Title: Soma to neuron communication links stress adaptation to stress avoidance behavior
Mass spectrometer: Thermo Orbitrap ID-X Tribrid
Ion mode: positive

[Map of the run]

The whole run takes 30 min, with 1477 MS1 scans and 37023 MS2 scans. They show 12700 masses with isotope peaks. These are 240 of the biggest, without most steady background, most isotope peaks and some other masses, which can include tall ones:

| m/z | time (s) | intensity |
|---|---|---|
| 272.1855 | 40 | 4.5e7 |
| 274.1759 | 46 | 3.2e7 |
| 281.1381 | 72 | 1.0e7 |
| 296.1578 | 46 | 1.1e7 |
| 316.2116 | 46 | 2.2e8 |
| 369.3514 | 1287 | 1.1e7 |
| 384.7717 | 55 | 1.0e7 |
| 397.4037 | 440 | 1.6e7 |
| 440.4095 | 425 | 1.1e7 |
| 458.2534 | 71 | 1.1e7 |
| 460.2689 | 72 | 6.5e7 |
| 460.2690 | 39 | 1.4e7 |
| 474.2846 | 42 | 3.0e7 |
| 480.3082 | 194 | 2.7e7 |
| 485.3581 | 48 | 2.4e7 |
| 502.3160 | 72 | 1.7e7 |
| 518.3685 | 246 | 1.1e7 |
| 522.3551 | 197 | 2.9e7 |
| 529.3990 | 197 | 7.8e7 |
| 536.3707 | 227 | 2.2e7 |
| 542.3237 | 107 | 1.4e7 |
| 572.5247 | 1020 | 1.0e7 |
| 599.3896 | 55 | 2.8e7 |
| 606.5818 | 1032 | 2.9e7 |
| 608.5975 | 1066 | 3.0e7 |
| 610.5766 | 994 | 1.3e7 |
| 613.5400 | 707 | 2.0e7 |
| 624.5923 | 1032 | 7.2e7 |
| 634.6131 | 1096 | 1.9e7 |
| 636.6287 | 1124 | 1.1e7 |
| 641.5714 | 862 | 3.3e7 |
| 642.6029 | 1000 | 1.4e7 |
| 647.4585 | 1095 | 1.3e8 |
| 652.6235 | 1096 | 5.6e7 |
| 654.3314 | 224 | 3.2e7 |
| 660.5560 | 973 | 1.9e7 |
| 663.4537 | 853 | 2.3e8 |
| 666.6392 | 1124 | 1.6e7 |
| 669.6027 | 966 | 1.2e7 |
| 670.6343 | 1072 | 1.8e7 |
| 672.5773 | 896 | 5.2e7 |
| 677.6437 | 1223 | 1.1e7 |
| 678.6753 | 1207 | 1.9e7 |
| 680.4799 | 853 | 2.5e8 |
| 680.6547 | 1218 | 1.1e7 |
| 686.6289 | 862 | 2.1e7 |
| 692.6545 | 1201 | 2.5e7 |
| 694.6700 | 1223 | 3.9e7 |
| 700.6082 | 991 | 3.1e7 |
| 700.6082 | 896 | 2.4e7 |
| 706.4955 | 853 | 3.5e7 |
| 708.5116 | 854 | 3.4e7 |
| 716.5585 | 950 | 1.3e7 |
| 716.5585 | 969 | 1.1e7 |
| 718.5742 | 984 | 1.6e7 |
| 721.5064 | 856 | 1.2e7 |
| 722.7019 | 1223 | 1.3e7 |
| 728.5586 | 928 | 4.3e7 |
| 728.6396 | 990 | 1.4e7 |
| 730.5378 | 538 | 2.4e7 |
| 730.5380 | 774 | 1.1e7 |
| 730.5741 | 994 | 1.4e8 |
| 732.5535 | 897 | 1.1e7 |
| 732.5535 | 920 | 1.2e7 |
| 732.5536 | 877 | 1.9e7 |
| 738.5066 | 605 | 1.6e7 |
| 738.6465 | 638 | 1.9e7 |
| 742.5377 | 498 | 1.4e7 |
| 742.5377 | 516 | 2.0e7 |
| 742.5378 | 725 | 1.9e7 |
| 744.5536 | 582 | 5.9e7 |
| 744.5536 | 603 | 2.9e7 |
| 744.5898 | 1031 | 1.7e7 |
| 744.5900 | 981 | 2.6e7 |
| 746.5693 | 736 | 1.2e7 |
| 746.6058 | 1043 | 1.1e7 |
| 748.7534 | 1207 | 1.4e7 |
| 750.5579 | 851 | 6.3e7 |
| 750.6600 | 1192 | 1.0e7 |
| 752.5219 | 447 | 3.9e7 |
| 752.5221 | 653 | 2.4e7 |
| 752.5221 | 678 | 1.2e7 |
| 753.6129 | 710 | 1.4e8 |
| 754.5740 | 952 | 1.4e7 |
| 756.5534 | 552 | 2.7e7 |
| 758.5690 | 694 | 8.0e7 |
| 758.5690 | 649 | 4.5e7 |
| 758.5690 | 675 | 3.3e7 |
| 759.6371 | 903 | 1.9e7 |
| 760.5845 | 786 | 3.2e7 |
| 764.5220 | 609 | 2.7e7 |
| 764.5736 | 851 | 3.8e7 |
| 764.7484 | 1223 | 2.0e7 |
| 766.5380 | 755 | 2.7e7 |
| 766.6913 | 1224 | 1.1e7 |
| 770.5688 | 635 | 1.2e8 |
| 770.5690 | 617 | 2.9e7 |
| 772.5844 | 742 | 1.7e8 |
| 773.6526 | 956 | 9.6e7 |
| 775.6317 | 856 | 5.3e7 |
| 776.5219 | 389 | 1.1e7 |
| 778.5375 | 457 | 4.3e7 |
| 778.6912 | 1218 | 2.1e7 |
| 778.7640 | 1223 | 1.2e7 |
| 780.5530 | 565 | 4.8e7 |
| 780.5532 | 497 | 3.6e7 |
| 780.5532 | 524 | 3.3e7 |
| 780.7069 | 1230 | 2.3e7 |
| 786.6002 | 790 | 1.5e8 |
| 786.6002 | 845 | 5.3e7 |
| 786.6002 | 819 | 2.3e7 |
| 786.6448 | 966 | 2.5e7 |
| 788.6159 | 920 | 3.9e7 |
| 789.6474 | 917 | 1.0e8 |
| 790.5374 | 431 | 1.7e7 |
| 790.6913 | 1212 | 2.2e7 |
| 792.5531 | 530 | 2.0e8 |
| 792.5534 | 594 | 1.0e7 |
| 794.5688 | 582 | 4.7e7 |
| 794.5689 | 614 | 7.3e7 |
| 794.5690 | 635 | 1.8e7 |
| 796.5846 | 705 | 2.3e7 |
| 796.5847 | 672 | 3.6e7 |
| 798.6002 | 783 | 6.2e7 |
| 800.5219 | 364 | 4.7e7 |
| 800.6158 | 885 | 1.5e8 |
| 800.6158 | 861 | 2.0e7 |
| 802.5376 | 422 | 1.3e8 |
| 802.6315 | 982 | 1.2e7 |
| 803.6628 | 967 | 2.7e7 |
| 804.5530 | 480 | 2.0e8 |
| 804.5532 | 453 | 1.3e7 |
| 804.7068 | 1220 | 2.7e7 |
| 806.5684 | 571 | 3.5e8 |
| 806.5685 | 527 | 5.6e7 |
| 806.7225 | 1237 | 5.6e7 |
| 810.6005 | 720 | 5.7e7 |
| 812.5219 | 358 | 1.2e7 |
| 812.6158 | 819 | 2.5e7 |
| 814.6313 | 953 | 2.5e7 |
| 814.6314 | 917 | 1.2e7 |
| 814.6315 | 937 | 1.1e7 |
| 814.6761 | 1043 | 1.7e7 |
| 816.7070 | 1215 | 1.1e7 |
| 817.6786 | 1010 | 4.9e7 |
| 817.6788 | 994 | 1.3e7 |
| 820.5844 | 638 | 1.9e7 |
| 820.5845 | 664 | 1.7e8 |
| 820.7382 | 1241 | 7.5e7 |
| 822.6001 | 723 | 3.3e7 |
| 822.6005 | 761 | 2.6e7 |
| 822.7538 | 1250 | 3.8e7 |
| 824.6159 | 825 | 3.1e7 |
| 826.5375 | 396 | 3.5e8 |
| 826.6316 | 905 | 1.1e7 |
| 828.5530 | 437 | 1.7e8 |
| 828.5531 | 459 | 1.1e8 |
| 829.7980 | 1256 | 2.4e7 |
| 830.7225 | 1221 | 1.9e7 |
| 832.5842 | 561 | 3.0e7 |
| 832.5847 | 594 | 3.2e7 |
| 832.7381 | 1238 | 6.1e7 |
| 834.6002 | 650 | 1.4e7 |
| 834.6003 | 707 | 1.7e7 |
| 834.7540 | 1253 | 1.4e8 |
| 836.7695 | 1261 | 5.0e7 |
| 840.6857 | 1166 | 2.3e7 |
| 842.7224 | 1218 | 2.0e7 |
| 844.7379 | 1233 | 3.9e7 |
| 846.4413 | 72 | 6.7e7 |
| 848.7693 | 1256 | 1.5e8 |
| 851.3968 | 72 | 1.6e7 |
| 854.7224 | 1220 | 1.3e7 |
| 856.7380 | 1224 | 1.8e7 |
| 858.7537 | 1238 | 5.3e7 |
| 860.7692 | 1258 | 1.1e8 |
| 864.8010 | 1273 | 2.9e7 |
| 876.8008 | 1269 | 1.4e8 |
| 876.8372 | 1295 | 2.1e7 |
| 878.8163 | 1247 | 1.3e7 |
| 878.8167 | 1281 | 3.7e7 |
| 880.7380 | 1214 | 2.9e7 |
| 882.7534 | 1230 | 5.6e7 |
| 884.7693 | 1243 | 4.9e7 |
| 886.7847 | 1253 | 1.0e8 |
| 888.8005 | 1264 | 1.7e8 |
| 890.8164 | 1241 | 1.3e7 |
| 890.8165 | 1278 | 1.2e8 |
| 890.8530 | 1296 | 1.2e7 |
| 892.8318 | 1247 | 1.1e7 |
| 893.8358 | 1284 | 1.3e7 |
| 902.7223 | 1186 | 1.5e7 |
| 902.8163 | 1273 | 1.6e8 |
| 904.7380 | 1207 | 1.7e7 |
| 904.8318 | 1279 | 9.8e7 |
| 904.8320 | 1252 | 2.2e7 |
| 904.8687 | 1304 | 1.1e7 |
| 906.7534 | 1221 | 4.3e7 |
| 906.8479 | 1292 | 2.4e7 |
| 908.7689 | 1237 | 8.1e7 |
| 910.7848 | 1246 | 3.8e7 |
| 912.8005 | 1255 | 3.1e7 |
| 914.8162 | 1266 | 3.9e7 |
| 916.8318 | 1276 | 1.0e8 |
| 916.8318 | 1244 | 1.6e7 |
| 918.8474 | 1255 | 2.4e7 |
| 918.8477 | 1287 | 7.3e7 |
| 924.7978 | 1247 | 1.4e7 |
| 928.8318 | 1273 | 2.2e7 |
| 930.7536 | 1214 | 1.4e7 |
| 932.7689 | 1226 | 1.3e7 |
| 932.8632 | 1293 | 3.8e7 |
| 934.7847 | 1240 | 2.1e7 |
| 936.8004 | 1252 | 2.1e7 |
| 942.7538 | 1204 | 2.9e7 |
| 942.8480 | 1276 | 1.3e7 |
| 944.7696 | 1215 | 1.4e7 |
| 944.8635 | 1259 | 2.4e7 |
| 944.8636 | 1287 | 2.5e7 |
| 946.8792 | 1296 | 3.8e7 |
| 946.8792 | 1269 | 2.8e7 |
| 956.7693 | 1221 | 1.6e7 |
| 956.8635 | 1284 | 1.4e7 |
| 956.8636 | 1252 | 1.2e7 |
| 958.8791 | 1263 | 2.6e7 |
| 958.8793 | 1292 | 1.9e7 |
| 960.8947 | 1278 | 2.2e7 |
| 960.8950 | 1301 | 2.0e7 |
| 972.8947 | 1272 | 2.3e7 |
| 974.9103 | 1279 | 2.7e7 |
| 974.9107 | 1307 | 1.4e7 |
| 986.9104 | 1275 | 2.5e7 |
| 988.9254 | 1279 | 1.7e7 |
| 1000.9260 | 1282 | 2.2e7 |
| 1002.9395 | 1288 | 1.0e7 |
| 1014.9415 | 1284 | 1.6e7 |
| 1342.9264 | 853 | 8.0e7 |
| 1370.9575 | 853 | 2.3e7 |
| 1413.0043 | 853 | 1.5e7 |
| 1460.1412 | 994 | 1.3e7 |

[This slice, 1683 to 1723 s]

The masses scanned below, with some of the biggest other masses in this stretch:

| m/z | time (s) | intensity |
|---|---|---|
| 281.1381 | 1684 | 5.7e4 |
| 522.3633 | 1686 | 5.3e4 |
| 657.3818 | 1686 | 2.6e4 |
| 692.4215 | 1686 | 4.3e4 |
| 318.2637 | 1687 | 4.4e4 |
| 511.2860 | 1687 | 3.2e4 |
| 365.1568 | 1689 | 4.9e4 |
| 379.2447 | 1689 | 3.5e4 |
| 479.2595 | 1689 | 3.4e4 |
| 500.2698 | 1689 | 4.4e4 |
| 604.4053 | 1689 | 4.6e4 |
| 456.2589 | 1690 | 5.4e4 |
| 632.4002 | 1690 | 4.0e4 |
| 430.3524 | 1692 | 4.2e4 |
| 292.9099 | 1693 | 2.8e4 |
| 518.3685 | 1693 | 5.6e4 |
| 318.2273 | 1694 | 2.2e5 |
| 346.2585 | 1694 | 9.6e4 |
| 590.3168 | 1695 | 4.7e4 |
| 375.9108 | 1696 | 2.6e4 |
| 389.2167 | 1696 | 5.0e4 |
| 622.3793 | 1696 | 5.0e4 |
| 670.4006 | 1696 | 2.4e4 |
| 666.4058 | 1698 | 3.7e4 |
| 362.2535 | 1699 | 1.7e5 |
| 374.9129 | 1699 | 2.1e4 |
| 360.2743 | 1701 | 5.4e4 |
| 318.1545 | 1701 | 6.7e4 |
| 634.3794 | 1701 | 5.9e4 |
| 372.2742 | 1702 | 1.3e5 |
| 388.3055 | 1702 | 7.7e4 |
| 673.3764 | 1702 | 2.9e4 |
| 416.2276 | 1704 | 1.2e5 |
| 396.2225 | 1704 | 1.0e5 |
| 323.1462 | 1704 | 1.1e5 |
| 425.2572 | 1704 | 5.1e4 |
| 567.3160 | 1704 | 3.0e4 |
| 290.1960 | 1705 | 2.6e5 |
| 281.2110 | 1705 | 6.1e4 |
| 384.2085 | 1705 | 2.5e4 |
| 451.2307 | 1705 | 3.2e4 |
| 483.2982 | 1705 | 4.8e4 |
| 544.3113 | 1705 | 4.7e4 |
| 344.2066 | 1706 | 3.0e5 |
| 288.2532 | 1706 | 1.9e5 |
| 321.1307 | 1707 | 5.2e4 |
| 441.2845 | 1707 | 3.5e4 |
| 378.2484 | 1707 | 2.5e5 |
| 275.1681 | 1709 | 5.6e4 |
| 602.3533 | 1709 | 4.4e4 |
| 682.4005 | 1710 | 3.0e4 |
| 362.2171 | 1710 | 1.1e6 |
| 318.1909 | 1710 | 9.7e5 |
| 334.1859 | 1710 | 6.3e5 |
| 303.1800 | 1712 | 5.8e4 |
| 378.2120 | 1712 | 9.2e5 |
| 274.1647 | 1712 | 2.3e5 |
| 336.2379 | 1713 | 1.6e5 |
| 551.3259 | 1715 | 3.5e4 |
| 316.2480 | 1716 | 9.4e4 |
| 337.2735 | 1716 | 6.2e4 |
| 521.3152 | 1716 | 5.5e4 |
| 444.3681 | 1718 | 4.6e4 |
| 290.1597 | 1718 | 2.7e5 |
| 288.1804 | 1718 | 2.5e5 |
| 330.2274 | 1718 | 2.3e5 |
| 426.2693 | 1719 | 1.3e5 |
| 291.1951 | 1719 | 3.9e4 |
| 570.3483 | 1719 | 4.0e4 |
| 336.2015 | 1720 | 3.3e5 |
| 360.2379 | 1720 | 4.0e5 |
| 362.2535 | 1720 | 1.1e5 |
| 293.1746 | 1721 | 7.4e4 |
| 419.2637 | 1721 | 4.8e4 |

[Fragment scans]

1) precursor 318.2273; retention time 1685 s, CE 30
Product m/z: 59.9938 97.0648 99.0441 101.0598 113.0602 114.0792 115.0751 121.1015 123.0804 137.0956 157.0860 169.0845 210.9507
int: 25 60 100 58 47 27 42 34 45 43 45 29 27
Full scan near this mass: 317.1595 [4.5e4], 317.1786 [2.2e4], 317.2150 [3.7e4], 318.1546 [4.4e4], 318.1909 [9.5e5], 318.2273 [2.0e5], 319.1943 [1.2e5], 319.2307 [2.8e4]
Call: Best ion formula, uncertain: C16H32NO5+. (p = 0.83) The spectrum may be mixed.
Peak formulas, by exact mass:
97.0648 C6H9O+
99.0441 C5H7O2+
101.0598 C5H9O2+
113.0602 C6H9O2+
115.0751 C6H11O2+
121.1015 C9H13+
123.0804 C8H11O+
137.0956 C9H13O+
157.0860 C8H13O3+ loss of C8H19NO2

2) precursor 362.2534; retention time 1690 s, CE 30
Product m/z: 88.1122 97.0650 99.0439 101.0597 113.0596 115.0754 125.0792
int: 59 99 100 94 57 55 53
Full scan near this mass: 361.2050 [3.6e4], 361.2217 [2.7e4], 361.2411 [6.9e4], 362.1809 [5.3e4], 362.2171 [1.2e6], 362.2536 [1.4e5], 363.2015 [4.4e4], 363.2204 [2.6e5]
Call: Composition C18H36NO6+; not identified further. (p = 0.92).
Peak formulas, by exact mass:
88.1122 C5H14N+
97.0650 C6H9O+
99.0439 C5H7O2+
101.0597 C5H9O2+
113.0596 C6H9O2+
115.0754 C6H11O2+

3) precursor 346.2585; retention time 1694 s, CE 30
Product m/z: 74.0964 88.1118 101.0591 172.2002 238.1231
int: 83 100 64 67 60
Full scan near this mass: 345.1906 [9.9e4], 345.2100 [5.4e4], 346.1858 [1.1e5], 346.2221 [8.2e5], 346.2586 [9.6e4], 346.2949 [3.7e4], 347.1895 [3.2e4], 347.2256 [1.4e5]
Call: Best ion formula, uncertain: C18H36NO5+. (p = 0.85) The spectrum may be mixed.
Peak formulas, by exact mass:
74.0964 C4H12N+
88.1118 C5H14N+
101.0591 C5H9O2+

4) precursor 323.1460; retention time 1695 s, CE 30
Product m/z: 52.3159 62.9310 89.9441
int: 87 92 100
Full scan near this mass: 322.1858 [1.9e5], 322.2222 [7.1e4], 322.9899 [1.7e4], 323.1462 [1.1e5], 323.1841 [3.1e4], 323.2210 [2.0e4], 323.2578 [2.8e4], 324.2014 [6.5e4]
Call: Best ion formula, uncertain: C15H24NaO6+. This ion alone may not settle the call. Some main peaks are unassigned, so the spectrum may be mixed. The spectrum may be mixed.

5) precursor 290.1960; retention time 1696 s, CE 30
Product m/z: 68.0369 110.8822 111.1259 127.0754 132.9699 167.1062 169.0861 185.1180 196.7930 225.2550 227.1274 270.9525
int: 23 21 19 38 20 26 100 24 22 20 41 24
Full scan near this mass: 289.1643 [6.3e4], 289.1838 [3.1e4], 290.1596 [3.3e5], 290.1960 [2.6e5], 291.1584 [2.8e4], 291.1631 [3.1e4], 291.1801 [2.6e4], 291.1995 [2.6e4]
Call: Best ion formula, uncertain: C14H28NO5+. A better scan would help confirm this. Some main peaks are unassigned, so the spectrum may be mixed. The spectrum may be mixed.

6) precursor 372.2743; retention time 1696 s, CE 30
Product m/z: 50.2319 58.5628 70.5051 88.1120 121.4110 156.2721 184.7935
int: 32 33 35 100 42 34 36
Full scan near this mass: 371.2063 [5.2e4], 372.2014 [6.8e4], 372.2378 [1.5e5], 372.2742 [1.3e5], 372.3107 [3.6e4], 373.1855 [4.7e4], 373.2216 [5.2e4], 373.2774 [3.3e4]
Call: Best ion formula, uncertain: C20H38NO5+. A better scan would help confirm this. Some main peaks are unassigned, so the spectrum may be mixed. The spectrum may be mixed.

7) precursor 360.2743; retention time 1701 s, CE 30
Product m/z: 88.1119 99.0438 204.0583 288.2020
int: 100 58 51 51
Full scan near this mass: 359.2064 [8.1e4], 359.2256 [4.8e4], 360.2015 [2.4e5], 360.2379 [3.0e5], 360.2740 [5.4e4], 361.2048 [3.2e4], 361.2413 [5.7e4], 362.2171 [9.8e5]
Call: Best ion formula, uncertain: C19H38NO5+. (p = 0.64) The spectrum may be mixed.
Peak formulas, by exact mass:
88.1119 C5H14N+
99.0438 C5H7O2+

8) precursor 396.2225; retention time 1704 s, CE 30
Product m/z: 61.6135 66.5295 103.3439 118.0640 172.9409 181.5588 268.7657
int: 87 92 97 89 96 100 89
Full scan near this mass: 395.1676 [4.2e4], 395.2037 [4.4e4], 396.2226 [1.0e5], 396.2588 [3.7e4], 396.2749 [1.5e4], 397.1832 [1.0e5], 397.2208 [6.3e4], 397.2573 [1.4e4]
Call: Best ion formula, uncertain: C17H34NO9+. This ion alone may not settle the call. Some main peaks are unassigned, so the spectrum may be mixed.

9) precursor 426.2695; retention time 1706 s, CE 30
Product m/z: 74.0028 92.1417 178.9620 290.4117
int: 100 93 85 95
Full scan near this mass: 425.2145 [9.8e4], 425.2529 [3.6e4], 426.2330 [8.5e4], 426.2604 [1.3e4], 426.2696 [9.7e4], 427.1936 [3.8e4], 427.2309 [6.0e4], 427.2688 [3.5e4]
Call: Best ion formula, uncertain: C19H40NO9+. This ion alone may not settle the call. Some main peaks are unassigned, so the spectrum may be mixed. The spectrum may be mixed.

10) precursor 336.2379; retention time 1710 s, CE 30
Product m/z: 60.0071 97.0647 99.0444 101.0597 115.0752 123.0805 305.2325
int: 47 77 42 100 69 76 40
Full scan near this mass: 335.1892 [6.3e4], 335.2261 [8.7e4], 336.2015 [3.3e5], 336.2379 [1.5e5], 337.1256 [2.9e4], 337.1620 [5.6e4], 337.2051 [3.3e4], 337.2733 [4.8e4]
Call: Composition C16H34NO6+; not identified further. (p = 0.98).
Peak formulas, by exact mass:
97.0647 C6H9O+
99.0444 C5H7O2+
101.0597 C5H9O2+
115.0752 C6H11O2+
123.0805 C8H11O+

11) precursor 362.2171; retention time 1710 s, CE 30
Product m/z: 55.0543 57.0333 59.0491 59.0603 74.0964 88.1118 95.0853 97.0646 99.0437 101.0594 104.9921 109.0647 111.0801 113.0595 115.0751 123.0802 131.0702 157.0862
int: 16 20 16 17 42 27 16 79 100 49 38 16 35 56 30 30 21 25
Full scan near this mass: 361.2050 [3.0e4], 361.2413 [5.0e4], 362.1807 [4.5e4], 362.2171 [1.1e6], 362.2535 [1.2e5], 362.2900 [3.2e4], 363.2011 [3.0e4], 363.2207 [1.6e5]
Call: Composition C17H32NO7+; not identified further. (p = 0.98).
Peak formulas, by exact mass:
55.0543 C4H7+
57.0333 C3H5O+
59.0491 C3H7O+
95.0853 C7H11+
97.0646 C6H9O+
99.0437 C5H7O2+
101.0594 C5H9O2+
109.0647 C7H9O+
111.0801 C7H11O+
113.0595 C6H9O2+
115.0751 C6H11O2+
123.0802 C8H11O+
131.0702 C6H11O3+
157.0862 C8H13O3+

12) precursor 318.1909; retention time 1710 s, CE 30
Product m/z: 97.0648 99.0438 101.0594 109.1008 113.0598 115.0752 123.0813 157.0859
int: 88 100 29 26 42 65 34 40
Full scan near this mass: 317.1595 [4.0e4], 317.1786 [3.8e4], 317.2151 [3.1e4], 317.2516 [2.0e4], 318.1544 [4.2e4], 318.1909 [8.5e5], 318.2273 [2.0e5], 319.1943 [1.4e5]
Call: Best ion formula, uncertain: C15H28NO6+. (p = 0.87).
Peak formulas, by exact mass:
97.0648 C6H9O+
99.0438 C5H7O2+
101.0594 C5H9O2+
109.1008 C8H13+
113.0598 C6H9O2+
115.0752 C6H11O2+
157.0859 C8H13O3+ loss of C7H15NO3

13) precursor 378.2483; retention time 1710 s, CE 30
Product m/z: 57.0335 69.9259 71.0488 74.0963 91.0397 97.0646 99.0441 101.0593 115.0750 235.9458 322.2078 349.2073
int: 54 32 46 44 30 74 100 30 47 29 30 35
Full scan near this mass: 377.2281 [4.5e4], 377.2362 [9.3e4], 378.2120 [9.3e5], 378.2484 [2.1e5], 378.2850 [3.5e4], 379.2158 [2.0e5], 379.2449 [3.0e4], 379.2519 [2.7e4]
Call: Composition C18H36NO7+; not identified further. (p = 0.90).
Peak formulas, by exact mass:
57.0335 C3H5O+
71.0488 C4H7O+
91.0397 C3H7O3+
97.0646 C6H9O+
99.0441 C5H7O2+
101.0593 C5H9O2+
115.0750 C6H11O2+

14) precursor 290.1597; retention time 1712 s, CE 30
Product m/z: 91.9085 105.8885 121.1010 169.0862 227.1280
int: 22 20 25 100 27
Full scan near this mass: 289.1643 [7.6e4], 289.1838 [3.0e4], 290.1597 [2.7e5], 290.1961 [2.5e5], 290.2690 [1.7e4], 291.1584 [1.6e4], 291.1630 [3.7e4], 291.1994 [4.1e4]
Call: Composition C13H24NO6+; not identified further. (p = 0.92).
Peak formulas, by exact mass:
121.1010 C9H13+ loss of C4H11NO6
169.0862 C9H13O3+ loss of C4H11NO3
227.1280 C12H19O4+ loss of CH5NO2
Possible structures for C13H23NO6 [M+H]+ (probability):
diethyl 2-[(2S)-4-methyl-1-nitropentan-2-yl]propanedioate, CCOC(=O)C(C(=O)OCC)C(CC(C)C)C[N+](=O)[O-], p=0.18
none of these, p=0.82

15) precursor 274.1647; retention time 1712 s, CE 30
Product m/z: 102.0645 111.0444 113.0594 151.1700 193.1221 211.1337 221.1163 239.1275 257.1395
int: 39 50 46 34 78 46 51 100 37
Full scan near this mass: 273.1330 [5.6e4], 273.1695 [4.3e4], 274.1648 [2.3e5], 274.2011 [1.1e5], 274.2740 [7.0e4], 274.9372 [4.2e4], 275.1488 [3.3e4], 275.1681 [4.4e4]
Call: C13H24NO5+; most likely C13H20O5 as [M+NH4]+. No structure assigned. (p = 0.96).
Peak formulas, by exact mass:
111.0444 C6H7O2+ loss of C7H17NO3
113.0594 C6H9O2+ loss of C7H15NO3
193.1221 C12H17O2+
221.1163 C13H17O3+ loss of 2 H2O + NH3
239.1275 C13H19O4+ loss of H2O + NH3

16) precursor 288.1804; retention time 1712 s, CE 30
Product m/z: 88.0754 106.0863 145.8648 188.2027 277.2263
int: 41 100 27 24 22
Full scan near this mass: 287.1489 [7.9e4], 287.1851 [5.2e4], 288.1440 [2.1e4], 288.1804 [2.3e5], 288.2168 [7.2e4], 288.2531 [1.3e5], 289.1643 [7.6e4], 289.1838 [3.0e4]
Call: Composition C14H26NO5+; not identified further. (p = 0.91).
Peak formulas, by exact mass:
88.0754 C4H10NO+
106.0863 C4H12NO2+ loss of C10H14O3

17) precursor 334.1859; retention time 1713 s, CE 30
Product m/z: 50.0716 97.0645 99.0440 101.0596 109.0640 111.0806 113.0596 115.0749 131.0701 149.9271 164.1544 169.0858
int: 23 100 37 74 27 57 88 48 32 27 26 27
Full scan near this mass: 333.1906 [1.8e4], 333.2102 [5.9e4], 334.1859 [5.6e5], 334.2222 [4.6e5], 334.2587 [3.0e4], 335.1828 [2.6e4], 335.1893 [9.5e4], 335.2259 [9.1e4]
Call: Composition C15H28NO7+; not identified further. (p = 0.97).
Peak formulas, by exact mass:
97.0645 C6H9O+
99.0440 C5H7O2+
101.0596 C5H9O2+
109.0640 C7H9O+
111.0806 C7H11O+
113.0596 C6H9O2+
115.0749 C6H11O2+
131.0701 C6H11O3+
169.0858 C9H13O3+ loss of C6H15NO4

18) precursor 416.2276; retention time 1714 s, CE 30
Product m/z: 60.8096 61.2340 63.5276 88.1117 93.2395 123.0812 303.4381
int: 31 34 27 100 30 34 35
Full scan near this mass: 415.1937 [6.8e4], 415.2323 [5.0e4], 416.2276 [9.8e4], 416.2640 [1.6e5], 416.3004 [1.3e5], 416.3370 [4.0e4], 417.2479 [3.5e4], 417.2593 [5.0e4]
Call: Best ion formula, uncertain: C20H34NO8+. Some main peaks are unassigned, so the spectrum may be mixed. The spectrum may be mixed.

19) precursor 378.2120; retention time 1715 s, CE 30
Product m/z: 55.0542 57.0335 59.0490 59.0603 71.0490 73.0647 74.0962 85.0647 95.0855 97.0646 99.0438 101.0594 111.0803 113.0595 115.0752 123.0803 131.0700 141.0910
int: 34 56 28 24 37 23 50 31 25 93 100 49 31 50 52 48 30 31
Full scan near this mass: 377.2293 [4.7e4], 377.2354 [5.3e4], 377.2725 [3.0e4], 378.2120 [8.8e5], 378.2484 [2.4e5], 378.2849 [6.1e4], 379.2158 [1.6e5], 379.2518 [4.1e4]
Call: Best ion formula, uncertain: C17H32NO8+. (p = 0.82).
Peak formulas, by exact mass:
55.0542 C4H7+
57.0335 C3H5O+
59.0490 C3H7O+
71.0490 C4H7O+
73.0647 C4H9O+
85.0647 C5H9O+
95.0855 C7H11+
97.0646 C6H9O+
99.0438 C5H7O2+
101.0594 C5H9O2+
111.0803 C7H11O+
113.0595 C6H9O2+
115.0752 C6H11O2+
123.0803 C8H11O+
131.0700 C6H11O3+
141.0910 C8H13O2+

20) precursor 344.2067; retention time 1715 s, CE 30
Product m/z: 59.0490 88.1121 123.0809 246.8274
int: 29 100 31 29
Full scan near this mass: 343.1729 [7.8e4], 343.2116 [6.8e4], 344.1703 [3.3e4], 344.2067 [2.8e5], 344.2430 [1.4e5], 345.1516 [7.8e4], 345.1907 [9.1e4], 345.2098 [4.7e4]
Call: Composition C17H30NO6+; not identified further. (p = 0.90).
Peak formulas, by exact mass:
59.0490 C3H7O+
88.1121 C5H14N+
123.0809 C8H11O+

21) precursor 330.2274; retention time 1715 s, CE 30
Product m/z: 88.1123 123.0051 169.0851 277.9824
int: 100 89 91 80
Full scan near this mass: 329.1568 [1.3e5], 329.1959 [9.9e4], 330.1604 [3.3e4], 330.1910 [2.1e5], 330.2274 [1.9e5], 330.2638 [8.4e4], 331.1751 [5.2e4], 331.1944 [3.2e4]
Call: Composition C17H32NO5+; not identified further. (p = 1.00).
Peak formulas, by exact mass:
88.1123 C5H14N+
169.0851 C9H13O3+ loss of C8H19NO2

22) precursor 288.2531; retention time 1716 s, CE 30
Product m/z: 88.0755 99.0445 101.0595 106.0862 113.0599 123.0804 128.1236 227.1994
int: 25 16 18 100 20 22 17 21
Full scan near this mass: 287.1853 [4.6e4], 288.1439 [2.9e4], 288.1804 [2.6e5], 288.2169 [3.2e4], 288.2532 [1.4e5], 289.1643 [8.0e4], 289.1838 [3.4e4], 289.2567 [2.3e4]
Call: Lauryl diethanolamide, CCCCCCCCCCCC(=O)N(CCO)CCO or a close isomer (C16H33NO3, [M+H]+). (p = 0.94).
Peak formulas, by exact mass:
88.0755 C4H10NO+
99.0445 C5H7O2+
101.0595 C5H9O2+ loss of C11H25NO
106.0862 C4H12NO2+ loss of C12H22O
113.0599 C6H9O2+
123.0804 C8H11O+
227.1994 C14H27O2+ loss of C2H7NO
Possible structures for C16H33NO3 [M+H]+ (probability):
Lauryl diethanolamide, CCCCCCCCCCCC(=O)N(CCO)CCO, p=0.15
none of these, p=0.85

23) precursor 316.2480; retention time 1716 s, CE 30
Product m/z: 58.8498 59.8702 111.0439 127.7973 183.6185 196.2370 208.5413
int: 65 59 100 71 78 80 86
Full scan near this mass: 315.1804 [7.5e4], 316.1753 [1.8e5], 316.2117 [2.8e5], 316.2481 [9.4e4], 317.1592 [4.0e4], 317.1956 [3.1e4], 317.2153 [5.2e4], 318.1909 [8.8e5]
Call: Best ion formula, uncertain: C17H34NO4+. A better scan would help confirm this. Some main peaks are unassigned, so the spectrum may be mixed. The spectrum may be mixed.

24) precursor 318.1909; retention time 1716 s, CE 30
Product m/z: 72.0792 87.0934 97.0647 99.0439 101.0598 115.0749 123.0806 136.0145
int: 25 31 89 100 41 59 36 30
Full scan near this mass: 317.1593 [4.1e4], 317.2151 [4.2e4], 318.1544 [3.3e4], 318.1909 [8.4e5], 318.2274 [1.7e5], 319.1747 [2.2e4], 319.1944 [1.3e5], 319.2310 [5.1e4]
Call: Best ion formula, uncertain: C15H28NO6+. (p = 0.87).
Peak formulas, by exact mass:
97.0647 C6H9O+
99.0439 C5H7O2+
101.0598 C5H9O2+
115.0749 C6H11O2+
123.0806 C8H11O+ loss of C7H17NO5
136.0145 C7H4O3+•

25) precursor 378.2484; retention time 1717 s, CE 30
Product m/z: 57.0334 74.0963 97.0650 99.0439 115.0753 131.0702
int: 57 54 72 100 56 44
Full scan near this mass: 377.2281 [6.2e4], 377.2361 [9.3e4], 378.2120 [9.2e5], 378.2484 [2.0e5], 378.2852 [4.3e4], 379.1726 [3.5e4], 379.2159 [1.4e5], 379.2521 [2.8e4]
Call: Composition C18H36NO7+; not identified further. (p = 0.90).
Peak formulas, by exact mass:
57.0334 C3H5O+
97.0650 C6H9O+
99.0439 C5H7O2+
115.0753 C6H11O2+
131.0702 C6H11O3+

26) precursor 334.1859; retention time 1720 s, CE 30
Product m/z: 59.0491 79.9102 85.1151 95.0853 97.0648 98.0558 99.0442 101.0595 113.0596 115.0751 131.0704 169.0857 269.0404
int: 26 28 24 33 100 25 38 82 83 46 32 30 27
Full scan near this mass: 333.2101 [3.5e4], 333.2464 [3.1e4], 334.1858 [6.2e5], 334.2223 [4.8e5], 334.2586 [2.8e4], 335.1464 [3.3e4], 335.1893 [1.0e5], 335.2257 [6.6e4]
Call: Composition C15H28NO7+; not identified further. (p = 0.97).
Peak formulas, by exact mass:
59.0491 C3H7O+
95.0853 C7H11+
97.0648 C6H9O+
99.0442 C5H7O2+
101.0595 C5H9O2+
113.0596 C6H9O2+
115.0751 C6H11O2+
131.0704 C6H11O3+
169.0857 C9H13O3+ loss of C6H15NO4

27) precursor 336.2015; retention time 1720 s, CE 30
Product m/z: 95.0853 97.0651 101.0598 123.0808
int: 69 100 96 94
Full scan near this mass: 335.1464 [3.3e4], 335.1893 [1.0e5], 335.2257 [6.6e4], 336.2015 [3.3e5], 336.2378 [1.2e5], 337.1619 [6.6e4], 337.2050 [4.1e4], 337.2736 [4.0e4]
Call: Best ion formula, uncertain: C15H30NO7+. (p = 0.78).
Peak formulas, by exact mass:
95.0853 C7H11+
97.0651 C6H9O+
101.0598 C5H9O2+
123.0808 C8H11O+

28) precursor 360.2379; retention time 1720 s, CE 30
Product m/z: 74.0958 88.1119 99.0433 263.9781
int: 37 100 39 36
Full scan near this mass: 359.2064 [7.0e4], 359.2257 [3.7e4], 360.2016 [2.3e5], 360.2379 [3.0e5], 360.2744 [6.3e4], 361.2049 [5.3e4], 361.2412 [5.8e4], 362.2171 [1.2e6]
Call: Composition C18H34NO6+; not identified further. (p = 0.91).
Peak formulas, by exact mass:
74.0958 C4H12N+
88.1119 C5H14N+
99.0433 C5H7O2+

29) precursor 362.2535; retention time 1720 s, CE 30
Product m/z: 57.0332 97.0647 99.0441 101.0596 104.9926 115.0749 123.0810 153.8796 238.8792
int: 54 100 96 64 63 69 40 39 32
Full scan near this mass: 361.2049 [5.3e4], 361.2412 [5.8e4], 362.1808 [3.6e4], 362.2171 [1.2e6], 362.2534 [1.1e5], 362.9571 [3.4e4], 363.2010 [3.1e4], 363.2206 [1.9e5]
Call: Composition C18H36NO6+; not identified further. (p = 0.92).
Peak formulas, by exact mass:
57.0332 C3H5O+
97.0647 C6H9O+
99.0441 C5H7O2+
101.0596 C5H9O2+
115.0749 C6H11O2+
123.0810 C8H11O+

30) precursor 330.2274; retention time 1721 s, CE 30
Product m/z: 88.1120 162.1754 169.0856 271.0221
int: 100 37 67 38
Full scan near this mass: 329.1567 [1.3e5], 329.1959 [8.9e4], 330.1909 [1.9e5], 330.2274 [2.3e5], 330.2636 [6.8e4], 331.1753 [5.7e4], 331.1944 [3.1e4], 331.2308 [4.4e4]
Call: Composition C17H32NO5+; not identified further. (p = 1.00).
Peak formulas, by exact mass:
88.1120 C5H14N+
169.0856 C9H13O3+ loss of C8H19NO2

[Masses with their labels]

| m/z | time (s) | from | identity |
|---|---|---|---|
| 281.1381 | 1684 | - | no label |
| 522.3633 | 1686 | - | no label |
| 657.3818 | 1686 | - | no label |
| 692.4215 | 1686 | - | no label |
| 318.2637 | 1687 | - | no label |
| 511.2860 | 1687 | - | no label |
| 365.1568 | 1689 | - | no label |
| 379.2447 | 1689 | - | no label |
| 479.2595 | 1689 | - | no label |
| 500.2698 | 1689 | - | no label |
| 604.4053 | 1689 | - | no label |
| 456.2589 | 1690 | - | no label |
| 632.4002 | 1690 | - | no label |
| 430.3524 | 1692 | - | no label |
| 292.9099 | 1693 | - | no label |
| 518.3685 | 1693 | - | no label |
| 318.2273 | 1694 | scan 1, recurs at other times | tentatively C16H32NO5+ (the spectrum may be mixed) (perhaps background, or a peak's tail) |
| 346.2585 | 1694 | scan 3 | tentatively C18H36NO5+ (the spectrum may be mixed) |
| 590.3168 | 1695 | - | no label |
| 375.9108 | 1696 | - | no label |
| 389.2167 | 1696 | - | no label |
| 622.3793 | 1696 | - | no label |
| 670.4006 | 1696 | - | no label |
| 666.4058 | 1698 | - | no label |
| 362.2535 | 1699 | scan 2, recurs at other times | C18H36NO6+ (perhaps background, or a peak's tail) |
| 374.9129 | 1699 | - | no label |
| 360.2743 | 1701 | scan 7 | tentatively C19H38NO5+ (the spectrum may be mixed) |
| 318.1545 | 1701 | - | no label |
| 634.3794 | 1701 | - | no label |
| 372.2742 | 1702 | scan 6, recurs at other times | tentatively C20H38NO5+ (the spectrum may be mixed) (perhaps background, or a peak's tail) |
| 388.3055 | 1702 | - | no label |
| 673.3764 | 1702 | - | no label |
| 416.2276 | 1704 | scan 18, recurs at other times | tentatively C20H34NO8+ (the spectrum may be mixed) (perhaps background, or a peak's tail) |
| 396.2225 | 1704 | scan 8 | tentatively C17H34NO9+ (the spectrum may be mixed) |
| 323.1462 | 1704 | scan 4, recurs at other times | tentatively C15H24NaO6+ (the spectrum may be mixed) (perhaps background, or a peak's tail) |
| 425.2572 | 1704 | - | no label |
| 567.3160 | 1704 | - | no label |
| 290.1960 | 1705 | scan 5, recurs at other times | tentatively C14H28NO5+ (the spectrum may be mixed) (perhaps background, or a peak's tail) |
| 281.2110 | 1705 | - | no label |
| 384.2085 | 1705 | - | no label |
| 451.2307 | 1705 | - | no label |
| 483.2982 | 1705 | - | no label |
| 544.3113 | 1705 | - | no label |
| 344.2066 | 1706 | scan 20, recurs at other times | C17H30NO6+ (perhaps background, or a peak's tail) |
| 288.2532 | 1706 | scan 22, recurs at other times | Lauryl diethanolamide or an isomer, C16H33NO3 [M+H]+, usually a lab contaminant (perhaps background, or a peak's tail) |
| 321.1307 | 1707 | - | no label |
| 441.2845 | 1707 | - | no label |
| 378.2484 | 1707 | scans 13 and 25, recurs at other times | C18H36NO7+ (perhaps background, or a peak's tail) |
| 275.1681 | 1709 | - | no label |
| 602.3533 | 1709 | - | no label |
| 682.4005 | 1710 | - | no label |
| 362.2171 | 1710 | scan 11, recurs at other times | C17H32NO7+ (perhaps background, or a peak's tail) |
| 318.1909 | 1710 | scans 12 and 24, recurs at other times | tentatively C15H28NO6+ (perhaps background, or a peak's tail) |
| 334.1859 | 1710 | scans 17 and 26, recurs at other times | C15H28NO7+ (perhaps background, or a peak's tail) |
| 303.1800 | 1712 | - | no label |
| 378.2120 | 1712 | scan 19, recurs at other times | tentatively C17H32NO8+ (perhaps background, or a peak's tail) |
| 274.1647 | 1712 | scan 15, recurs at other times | probably C13H20O5 [M+NH4]+ (perhaps background, or a peak's tail) |
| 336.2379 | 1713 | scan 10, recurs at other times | C16H34NO6+ (perhaps background, or a peak's tail) |
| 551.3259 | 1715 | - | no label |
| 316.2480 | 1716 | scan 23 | tentatively C17H34NO4+ (the spectrum may be mixed) |
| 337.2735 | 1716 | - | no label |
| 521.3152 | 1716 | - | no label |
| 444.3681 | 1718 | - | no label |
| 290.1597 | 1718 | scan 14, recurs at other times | C13H24NO6+ (perhaps background, or a peak's tail) |
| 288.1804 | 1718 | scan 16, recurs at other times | C14H26NO5+ (perhaps background, or a peak's tail) |
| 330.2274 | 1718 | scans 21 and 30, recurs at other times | C17H32NO5+ (perhaps background, or a peak's tail) |
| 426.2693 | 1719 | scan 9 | tentatively C19H40NO9+ (the spectrum may be mixed) |
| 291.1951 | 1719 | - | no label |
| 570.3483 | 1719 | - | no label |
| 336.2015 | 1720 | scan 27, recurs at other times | tentatively C15H30NO7+ (perhaps background, or a peak's tail) |
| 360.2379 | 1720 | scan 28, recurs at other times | C18H34NO6+ (perhaps background, or a peak's tail) |
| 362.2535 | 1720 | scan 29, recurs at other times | C18H36NO6+ (perhaps background, or a peak's tail) |
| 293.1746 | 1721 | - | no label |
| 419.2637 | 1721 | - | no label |